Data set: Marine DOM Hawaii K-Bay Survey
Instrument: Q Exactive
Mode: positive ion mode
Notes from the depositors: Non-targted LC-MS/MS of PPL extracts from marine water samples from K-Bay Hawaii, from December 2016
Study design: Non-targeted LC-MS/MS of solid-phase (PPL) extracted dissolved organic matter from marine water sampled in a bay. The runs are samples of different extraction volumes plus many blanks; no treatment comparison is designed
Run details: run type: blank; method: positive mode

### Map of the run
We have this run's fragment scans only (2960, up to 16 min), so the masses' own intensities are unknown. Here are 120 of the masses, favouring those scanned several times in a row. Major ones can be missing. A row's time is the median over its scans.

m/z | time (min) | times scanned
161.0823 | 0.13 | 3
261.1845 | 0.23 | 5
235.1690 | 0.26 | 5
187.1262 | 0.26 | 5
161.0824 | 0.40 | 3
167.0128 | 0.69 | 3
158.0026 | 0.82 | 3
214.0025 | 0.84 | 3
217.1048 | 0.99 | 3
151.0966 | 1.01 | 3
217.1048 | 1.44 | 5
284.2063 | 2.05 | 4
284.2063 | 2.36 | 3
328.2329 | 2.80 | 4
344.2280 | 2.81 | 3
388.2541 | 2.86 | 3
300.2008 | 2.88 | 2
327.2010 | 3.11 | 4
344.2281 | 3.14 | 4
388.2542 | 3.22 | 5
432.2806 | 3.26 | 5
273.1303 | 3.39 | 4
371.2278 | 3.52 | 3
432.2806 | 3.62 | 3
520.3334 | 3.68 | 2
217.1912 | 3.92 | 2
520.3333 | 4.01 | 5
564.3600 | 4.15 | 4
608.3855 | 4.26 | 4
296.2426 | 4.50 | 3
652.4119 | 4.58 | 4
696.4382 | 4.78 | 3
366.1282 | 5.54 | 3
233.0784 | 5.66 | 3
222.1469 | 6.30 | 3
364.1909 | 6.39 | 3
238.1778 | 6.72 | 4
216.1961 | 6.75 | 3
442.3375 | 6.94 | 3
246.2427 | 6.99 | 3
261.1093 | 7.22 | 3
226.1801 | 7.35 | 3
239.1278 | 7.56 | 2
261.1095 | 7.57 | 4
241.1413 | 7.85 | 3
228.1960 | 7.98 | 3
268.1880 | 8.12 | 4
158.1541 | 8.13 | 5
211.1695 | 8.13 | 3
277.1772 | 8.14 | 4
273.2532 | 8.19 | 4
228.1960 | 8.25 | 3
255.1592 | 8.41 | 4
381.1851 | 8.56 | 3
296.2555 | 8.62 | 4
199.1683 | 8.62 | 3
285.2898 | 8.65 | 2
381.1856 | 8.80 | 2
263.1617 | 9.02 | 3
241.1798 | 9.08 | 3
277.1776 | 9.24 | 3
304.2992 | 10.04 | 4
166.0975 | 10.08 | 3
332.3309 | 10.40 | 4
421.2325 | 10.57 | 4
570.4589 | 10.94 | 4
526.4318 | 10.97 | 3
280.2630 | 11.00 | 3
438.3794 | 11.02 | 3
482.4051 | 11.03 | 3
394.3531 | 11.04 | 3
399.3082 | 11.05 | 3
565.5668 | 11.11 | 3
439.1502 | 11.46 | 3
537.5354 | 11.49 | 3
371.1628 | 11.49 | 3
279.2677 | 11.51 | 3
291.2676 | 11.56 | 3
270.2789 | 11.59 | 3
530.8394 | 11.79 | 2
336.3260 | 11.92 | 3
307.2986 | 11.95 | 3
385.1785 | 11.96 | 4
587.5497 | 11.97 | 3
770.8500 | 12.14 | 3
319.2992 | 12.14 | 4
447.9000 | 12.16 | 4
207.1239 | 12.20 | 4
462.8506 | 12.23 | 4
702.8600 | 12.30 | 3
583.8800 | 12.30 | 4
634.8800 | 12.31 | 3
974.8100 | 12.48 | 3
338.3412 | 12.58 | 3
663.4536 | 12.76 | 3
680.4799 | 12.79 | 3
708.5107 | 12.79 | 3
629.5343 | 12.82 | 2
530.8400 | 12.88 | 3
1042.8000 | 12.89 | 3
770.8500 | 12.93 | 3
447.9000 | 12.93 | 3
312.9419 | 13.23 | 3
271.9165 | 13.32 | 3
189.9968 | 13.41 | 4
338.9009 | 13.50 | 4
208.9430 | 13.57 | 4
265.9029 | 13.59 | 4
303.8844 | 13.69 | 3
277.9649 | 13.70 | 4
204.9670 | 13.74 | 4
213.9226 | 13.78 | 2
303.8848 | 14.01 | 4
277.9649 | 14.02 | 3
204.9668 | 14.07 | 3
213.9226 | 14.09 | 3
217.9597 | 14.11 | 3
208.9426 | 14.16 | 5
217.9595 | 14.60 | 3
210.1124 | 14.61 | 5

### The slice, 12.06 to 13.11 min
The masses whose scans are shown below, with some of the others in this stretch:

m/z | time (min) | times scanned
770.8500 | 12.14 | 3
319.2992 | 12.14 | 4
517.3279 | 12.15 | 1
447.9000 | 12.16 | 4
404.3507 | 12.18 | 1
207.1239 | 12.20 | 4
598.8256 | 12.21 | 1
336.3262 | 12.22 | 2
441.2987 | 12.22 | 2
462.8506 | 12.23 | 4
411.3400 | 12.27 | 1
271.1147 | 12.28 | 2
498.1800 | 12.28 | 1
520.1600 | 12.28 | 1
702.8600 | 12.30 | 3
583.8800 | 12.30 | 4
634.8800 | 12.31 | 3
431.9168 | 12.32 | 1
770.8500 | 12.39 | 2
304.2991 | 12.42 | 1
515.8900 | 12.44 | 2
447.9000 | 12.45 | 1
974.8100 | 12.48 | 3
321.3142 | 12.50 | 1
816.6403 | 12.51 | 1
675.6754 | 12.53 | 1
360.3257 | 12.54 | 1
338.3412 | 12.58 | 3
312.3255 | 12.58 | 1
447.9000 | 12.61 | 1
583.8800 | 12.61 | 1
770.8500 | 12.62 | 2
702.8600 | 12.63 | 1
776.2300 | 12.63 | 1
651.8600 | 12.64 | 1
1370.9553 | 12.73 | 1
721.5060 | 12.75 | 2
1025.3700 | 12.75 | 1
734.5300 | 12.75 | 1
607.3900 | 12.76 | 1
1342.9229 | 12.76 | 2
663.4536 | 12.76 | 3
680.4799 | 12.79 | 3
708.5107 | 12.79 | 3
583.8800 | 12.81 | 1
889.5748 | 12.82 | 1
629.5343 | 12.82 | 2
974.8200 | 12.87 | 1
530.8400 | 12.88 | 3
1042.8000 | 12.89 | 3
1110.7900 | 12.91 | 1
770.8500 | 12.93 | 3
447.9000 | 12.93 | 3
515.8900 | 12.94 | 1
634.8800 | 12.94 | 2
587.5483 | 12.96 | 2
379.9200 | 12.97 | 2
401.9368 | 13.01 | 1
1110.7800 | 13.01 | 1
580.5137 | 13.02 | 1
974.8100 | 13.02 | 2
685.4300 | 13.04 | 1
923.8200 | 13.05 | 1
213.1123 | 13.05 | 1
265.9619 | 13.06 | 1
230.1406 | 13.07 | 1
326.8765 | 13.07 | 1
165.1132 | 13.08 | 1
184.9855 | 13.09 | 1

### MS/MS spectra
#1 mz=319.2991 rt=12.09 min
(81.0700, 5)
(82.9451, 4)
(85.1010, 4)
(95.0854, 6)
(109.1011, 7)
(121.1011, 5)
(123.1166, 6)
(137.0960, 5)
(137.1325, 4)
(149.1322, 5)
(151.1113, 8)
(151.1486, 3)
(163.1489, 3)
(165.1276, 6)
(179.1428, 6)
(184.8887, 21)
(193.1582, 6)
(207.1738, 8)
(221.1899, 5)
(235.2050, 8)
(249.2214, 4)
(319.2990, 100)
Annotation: Tentative composition C22H39O+. This scan alone may not settle the call.
Assigned peaks: 81.0700 C6H9+; 85.1010 C6H13+; 95.0854 C7H11+; 109.1011 C8H13+; 121.1011 C9H13+; 123.1166 C9H15+; 137.0960 C9H13O+; 137.1325 C10H17+; 149.1322 C11H17+; 151.1113 C10H15O+; 151.1486 C11H19+; 163.1489 C12H19+; 165.1276 C11H17O+; 179.1428 C12H19O+; 193.1582 C13H21O+; 207.1738 C14H23O+; 221.1899 C15H25O+; 235.2050 C16H27O+; 249.2214 C17H29O+; 319.2990 C22H39O+ precursor

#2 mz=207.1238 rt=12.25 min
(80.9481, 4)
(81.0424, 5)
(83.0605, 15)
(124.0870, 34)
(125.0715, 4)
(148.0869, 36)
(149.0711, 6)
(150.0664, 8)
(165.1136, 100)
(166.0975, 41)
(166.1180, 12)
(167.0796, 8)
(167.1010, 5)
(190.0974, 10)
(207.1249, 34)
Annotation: Ion formula C10H15N4O+; adduct and structure open.
Assigned peaks: 83.0605 C4H7N2+; 124.0870 C6H10N3+; 125.0715 C6H9N2O+; 148.0869 C8H10N3+; 149.0711 C8H9N2O+; 150.0664 C7H8N3O+; 165.1136 C8H13N4+; 166.0975 C8H12N3O+; 190.0974 C10H12N3O+; 207.1249 C10H15N4O+ precursor

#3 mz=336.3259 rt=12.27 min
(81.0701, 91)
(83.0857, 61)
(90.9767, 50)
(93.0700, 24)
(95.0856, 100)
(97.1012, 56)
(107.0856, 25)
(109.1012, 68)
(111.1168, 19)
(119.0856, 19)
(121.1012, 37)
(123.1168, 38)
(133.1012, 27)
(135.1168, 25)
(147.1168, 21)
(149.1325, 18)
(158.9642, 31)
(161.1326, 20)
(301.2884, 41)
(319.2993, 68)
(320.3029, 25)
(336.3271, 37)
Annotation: Likely formula C22H41NO ([M+H]+, ion C22H42NO+).
Assigned peaks: 81.0701 C6H9+; 83.0857 C6H11+; 93.0700 C7H9+; 95.0856 C7H11+; 97.1012 C7H13+; 107.0856 C8H11+; 109.1012 C8H13+; 111.1168 C8H15+; 119.0856 C9H11+; 121.1012 C9H13+; 123.1168 C9H15+; 133.1012 C10H13+; 135.1168 C10H15+; 147.1168 C11H15+; 149.1325 C11H17+; 161.1326 C12H17+; 301.2884 C22H37+; 319.2993 C22H39O+; 336.3271 C22H42NO+ precursor

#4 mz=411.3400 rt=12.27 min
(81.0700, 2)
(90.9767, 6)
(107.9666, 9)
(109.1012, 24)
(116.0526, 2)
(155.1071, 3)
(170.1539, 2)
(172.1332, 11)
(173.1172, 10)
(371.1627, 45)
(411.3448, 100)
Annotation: Fragments with one fitting formula: 155.1071 C9H15O2+, 109.1012 C8H13+.

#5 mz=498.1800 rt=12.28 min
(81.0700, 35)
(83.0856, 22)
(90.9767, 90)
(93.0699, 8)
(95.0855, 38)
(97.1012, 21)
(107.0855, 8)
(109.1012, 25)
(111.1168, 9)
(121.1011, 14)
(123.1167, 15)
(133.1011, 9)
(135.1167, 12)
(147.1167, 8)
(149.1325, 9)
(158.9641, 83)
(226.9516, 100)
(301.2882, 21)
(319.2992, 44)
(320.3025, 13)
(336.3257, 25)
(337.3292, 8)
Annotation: Fragments with one fitting formula: 149.1325 C11H17+, 147.1167 C11H15+, 135.1167 C10H15+, 133.1011 C10H13+, 123.1167 C9H15+, 121.1011 C9H13+, 111.1168 C8H15+, 109.1012 C8H13+, 107.0855 C8H11+, 97.1012 C7H13+, 95.0855 C7H11+, 93.0699 C7H9+, 83.0856 C6H11+, 81.0700 C6H9+.

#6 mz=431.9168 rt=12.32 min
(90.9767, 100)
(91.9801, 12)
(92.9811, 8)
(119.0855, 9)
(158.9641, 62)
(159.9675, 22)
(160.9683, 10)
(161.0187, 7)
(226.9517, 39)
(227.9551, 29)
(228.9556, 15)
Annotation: Likely inorganic or metal-containing ion.

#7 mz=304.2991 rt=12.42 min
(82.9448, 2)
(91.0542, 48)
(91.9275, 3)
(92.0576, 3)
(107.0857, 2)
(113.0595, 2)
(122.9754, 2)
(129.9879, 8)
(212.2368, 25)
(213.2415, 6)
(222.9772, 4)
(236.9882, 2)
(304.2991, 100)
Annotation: Ion formula C21H38N+; adduct and structure open. Class: Benzene and substituted derivatives. This scan alone may not settle the call.
Assigned peaks: 91.0542 C7H7+; 107.0857 C8H11+; 212.2368 C14H30N+; 304.2991 C21H38N+ precursor

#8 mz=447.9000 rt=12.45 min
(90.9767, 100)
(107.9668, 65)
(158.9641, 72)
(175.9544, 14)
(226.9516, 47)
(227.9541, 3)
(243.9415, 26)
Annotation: Likely inorganic or metal-containing ion.

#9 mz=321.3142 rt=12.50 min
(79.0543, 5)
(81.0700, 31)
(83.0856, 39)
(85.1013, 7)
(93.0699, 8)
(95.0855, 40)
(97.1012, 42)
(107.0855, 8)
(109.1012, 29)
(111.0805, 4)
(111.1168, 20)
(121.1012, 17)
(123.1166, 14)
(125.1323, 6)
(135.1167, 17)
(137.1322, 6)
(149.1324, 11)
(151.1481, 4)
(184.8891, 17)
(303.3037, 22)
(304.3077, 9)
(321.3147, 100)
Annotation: Ion formula C22H41O+; adduct and structure open.
Assigned peaks: 79.0543 C6H7+; 81.0700 C6H9+; 83.0856 C6H11+; 85.1013 C6H13+; 93.0699 C7H9+; 95.0855 C7H11+; 97.1012 C7H13+; 107.0855 C8H11+; 109.1012 C8H13+; 111.0805 C7H11O+; 111.1168 C8H15+; 121.1012 C9H13+; 123.1166 C9H15+; 125.1323 C9H17+; 135.1167 C10H15+; 137.1322 C10H17+; 149.1324 C11H17+; 151.1481 C11H19+; 303.3037 C22H39+; 321.3147 C22H41O+ precursor

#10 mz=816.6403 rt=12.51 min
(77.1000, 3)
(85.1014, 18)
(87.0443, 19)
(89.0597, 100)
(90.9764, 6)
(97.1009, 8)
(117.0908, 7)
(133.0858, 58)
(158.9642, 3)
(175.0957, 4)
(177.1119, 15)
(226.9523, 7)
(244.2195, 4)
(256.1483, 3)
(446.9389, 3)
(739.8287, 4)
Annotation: Likely formula C42H86O13 ([M+NH4]+, ion C42H90NO13+). Class: Organooxygen compounds.
Assigned peaks: 85.1014 C6H13+; 87.0443 C4H7O2+; 89.0597 C4H9O2+; 97.1009 C7H13+; 117.0908 C6H13O2+; 133.0858 C6H13O3+; 177.1119 C8H17O4+

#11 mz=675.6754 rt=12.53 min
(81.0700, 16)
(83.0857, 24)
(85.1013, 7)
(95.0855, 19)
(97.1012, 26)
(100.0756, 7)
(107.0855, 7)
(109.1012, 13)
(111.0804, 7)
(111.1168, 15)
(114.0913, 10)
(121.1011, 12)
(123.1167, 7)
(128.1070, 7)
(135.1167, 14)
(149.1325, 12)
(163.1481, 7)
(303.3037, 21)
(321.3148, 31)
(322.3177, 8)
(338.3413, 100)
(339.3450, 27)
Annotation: Ion formula C44H87N2O2+; adduct and structure open. Class: Fatty Acyls.
Assigned peaks: 81.0700 C6H9+; 83.0857 C6H11+; 85.1013 C6H13+; 95.0855 C7H11+; 97.1012 C7H13+; 100.0756 C5H10NO+; 107.0855 C8H11+; 109.1012 C8H13+; 111.0804 C7H11O+; 111.1168 C8H15+; 114.0913 C6H12NO+; 121.1011 C9H13+; 123.1167 C9H15+; 128.1070 C7H14NO+; 135.1167 C10H15+; 149.1325 C11H17+; 163.1481 C12H19+; 303.3037 C22H39+; 321.3148 C22H41O+; 338.3413 C22H44NO+

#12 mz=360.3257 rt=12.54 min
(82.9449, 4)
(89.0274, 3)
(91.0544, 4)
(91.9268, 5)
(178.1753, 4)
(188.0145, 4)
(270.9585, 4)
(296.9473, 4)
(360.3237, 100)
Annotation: Ion formula C22H43NNaO+; adduct and structure open. Another ion of the same compound would help confirm this.

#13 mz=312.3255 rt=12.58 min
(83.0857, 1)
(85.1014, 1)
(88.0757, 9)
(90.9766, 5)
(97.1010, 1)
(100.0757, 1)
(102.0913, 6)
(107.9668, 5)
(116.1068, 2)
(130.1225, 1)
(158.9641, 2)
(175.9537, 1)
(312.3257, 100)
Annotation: Likely formula C20H41NO ([M+H]+, ion C20H42NO+).
Assigned peaks: 83.0857 C6H11+; 85.1014 C6H13+; 88.0757 C4H10NO+; 97.1010 C7H13+; 100.0757 C5H10NO+; 102.0913 C5H12NO+; 116.1068 C6H14NO+; 130.1225 C7H16NO+; 312.3257 C20H42NO+ precursor
Chance of each structure for C20H41NO [M+H]+: Icosanamide, CCCCCCCCCCCCCCCCCCCC(N)=O, p=22%; N-octadecylacetamide, CCCCCCCCCCCCCCCCCCNC(C)=O, p=4%; none of these, p=74%

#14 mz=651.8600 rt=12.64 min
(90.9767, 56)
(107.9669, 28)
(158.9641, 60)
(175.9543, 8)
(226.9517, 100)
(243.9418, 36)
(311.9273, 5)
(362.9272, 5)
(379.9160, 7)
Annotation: Likely inorganic or metal-containing ion.

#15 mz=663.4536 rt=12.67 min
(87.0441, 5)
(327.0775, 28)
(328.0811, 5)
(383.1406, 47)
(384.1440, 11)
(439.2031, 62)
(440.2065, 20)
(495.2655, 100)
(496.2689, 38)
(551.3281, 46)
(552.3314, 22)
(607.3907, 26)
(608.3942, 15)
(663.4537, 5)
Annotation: Neutral formula C42H63O4P ([M+H]+); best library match Tris(2,4-di-tert-butylphenyl)phosphate, SMILES CC(C)(C)c1ccc(OP(=O)(Oc2ccc(C(C)(C)C)cc2C(C)(C)C)Oc2ccc(C(C)(C)C)cc2C(C)(C)C)c(C(C)(C)C)c1.
Assigned peaks: 327.0775 C18H16O4P+; 383.1406 C22H24O4P+; 439.2031 C26H32O4P+; 495.2655 C30H40O4P+; 551.3281 C34H48O4P+; 607.3907 C38H56O4P+; 663.4537 C42H64O4P+ precursor

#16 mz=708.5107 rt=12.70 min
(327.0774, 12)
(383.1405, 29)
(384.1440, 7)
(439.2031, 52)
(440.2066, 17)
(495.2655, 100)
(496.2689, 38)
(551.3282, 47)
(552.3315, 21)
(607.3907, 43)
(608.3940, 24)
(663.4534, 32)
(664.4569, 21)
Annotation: Precursor loses C2H7N to 663.4534. Formula candidates: C37H76NO7P2+, score 0.19.

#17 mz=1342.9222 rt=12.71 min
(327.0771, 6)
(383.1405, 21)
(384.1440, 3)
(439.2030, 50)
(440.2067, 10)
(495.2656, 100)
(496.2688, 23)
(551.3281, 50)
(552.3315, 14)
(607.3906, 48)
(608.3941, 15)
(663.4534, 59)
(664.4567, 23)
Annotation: Comes out with scan 15, and together they fit one molecule, C42H63O4P, as [M+H]+ there and [2M+NH4]+ here. The ion is then C84H130NO8P2+.

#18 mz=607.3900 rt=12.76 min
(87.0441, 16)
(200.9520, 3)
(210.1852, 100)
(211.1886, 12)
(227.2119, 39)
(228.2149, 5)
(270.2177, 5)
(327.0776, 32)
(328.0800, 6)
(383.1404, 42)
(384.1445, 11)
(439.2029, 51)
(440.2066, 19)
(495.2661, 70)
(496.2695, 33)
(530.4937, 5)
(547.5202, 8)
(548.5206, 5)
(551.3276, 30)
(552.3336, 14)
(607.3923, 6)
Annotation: Likely formula C38H55O4P ([M+H]+, ion C38H56O4P+).
Assigned peaks: 327.0776 C18H16O4P+; 383.1404 C22H24O4P+; 439.2029 C26H32O4P+; 495.2661 C30H40O4P+; 551.3276 C34H48O4P+; 607.3923 C38H56O4P+ precursor
Chance of each structure for C38H55O4P [M+H]+: CC(C)(C)c1ccc(OP(=O)(Oc2ccc(C(C)(C)C)cc2C(C)(C)C)Oc2ccc(C(C)(C)C)cc2C(C)(C)C)cc1 (in silico), p=20%; none of these, p=80%

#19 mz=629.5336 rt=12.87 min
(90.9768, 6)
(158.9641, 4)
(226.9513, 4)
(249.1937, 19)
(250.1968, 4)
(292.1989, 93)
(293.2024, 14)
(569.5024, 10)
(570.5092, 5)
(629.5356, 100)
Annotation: Tentative composition C36H70N4NaO3+.
Assigned peaks: 249.1937 C13H26N2NaO+; 292.1989 C14H27N3NaO2+; 569.5024 C35H66N2NaO2+; 629.5356 C36H70N4NaO3+ precursor

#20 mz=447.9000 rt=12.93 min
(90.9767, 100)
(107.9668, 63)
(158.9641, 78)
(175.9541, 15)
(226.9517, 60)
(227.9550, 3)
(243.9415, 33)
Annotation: Likely inorganic or metal-containing ion.

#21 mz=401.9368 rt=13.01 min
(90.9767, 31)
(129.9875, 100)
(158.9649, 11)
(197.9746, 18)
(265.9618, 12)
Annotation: Likely inorganic or metal-containing ion.

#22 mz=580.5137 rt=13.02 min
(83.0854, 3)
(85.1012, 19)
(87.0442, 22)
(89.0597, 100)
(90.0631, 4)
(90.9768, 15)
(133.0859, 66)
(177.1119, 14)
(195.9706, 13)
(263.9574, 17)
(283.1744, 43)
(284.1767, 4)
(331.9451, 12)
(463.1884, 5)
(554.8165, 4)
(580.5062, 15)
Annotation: Likely formula C32H66O7 ([M+NH4]+, ion C32H70NO7+).
Assigned peaks: 85.1012 C6H13+; 87.0442 C4H7O2+; 283.1744 C12H27O7+
Chance of each structure for C32H66O7 [M+NH4]+: CCCCCCCCCCOCCOCCOCCOCCOCCOCCOCCCCCCCCCC, p=10%; CCCCCCCCCCCCCCCCCCCCOCCOCCOCCOCCOCCOCCO (in silico), p=10%; none of these, p=80%

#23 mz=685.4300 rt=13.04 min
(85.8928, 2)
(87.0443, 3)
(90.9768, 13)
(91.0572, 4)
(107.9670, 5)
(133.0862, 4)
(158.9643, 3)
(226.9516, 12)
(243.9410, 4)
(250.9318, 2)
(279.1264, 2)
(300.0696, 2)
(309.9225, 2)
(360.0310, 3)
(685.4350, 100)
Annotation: Fragments with one fitting formula: 133.0862 C6H13O3+, 87.0443 C4H7O2+. Commonly read as 133.0862 (polyethylene glycol unit), though other structures fit.

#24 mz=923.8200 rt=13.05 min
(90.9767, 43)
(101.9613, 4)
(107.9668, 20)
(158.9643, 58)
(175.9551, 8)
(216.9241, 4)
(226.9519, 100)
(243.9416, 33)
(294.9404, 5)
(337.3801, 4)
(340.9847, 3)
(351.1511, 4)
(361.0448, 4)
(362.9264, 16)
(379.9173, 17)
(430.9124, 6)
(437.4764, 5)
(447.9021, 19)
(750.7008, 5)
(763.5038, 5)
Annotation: Probably not a sample metabolite as such: salt cluster ion, C12H12NO27Na14+.

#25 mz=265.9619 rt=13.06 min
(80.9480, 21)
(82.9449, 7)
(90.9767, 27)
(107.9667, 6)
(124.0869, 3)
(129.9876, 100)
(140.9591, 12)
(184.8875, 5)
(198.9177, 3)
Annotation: Likely inorganic or metal-containing ion.

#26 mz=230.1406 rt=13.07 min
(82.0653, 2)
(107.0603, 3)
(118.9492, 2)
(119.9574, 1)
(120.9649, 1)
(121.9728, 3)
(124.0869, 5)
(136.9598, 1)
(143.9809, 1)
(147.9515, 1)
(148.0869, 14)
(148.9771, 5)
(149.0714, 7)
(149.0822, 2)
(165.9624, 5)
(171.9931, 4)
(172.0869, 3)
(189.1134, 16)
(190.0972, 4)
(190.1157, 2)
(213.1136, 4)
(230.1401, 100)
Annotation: Ion formula C12H16N5+; adduct and structure open.
Assigned peaks: 82.0653 C5H8N+; 107.0603 C6H7N2+; 124.0869 C6H10N3+; 148.0869 C8H10N3+; 149.0822 C7H9N4+; 172.0869 C10H10N3+; 189.1134 C10H13N4+; 213.1136 C12H13N4+; 230.1401 C12H16N5+ precursor

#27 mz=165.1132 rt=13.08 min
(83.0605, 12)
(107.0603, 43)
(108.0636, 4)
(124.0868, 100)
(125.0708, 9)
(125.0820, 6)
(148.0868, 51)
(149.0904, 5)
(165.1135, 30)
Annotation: Ion formula C8H13N4+; adduct and structure open.
Assigned peaks: 83.0605 C4H7N2+; 107.0603 C6H7N2+; 124.0868 C6H10N3+; 125.0820 C5H9N4+; 148.0868 C8H10N3+; 165.1135 C8H13N4+ precursor

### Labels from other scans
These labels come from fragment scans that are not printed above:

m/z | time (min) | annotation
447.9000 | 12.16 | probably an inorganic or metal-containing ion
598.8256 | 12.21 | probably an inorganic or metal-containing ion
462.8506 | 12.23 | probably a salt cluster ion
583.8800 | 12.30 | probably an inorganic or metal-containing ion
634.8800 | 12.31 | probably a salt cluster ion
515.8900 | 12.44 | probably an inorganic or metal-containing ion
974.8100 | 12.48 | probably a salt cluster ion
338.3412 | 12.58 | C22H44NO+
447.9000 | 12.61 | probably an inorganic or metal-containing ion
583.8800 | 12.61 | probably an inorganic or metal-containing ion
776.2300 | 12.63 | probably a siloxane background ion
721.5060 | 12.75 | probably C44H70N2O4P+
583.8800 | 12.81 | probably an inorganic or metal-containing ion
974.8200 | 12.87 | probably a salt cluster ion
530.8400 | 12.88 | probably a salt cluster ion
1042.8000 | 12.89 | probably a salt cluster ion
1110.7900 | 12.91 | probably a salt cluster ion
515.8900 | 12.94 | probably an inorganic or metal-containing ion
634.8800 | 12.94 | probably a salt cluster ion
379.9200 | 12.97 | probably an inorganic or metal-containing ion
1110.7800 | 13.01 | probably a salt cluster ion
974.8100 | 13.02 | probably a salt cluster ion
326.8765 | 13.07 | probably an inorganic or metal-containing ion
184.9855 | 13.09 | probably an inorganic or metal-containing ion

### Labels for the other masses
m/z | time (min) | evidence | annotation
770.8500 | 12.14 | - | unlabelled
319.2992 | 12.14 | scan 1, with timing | probably [M+H-NH3]+ of the molecule that gives 336.3262 (C22H41NO)
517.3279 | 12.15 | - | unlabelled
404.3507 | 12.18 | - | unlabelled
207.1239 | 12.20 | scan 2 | C10H15N4O+
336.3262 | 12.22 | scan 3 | probably C22H41NO [M+H]+
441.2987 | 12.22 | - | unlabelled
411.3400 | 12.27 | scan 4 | unlabelled
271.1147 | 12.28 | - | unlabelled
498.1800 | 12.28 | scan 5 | unlabelled
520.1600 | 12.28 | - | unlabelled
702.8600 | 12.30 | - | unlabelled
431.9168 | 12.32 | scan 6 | probably an inorganic or metal-containing ion
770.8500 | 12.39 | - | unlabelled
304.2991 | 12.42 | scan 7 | probably C21H38N+
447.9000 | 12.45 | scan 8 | probably an inorganic or metal-containing ion
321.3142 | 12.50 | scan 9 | C22H41O+
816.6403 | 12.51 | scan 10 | probably C42H86O13 [M+NH4]+
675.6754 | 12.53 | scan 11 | C44H87N2O2+
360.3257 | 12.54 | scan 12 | probably C22H43NNaO+
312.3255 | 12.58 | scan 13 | probably C20H41NO [M+H]+
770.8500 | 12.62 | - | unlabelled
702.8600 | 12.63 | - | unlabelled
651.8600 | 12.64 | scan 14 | probably an inorganic or metal-containing ion
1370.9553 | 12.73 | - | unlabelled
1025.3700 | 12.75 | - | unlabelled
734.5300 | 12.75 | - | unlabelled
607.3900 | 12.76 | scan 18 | probably C38H55O4P [M+H]+
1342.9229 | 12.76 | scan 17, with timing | probably [2M+NH4]+ of the molecule that gives 663.4536 (putatively Tris(2,4-di-tert-butylphenyl)phosphate), usually a lab contaminant
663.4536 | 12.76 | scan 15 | putatively Tris(2,4-di-tert-butylphenyl)phosphate, C42H63O4P [M+H]+, usually a lab contaminant
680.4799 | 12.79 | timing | probably [M+NH4]+ of the molecule that gives 663.4536 (putatively Tris(2,4-di-tert-butylphenyl)phosphate), usually a lab contaminant
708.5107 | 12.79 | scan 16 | unlabelled
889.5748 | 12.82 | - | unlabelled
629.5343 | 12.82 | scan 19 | tentatively C36H70N4NaO3+
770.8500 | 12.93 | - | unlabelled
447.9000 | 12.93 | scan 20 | probably an inorganic or metal-containing ion
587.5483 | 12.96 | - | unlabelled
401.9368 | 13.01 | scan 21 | probably an inorganic or metal-containing ion
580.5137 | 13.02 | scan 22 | probably C32H66O7 [M+NH4]+
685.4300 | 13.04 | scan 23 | unlabelled
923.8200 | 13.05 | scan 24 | probably a salt cluster ion
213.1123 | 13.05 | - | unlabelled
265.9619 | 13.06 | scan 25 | probably an inorganic or metal-containing ion
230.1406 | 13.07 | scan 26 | C12H16N5+
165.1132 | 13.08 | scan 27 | C8H13N4+

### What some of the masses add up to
- At 12.22 min, 2 masses probably come from one molecule, C22H41NO: 336.3262 [M+H]+ and 319.2992 [M+H-NH3]+.
- At 12.76 min, 3 masses probably come from one molecule, putatively Tris(2,4-di-tert-butylphenyl)phosphate (C42H63O4P), usually a lab contaminant: 663.4536 [M+H]+, 680.4799 [M+NH4]+ and 1342.9229 [2M+NH4]+.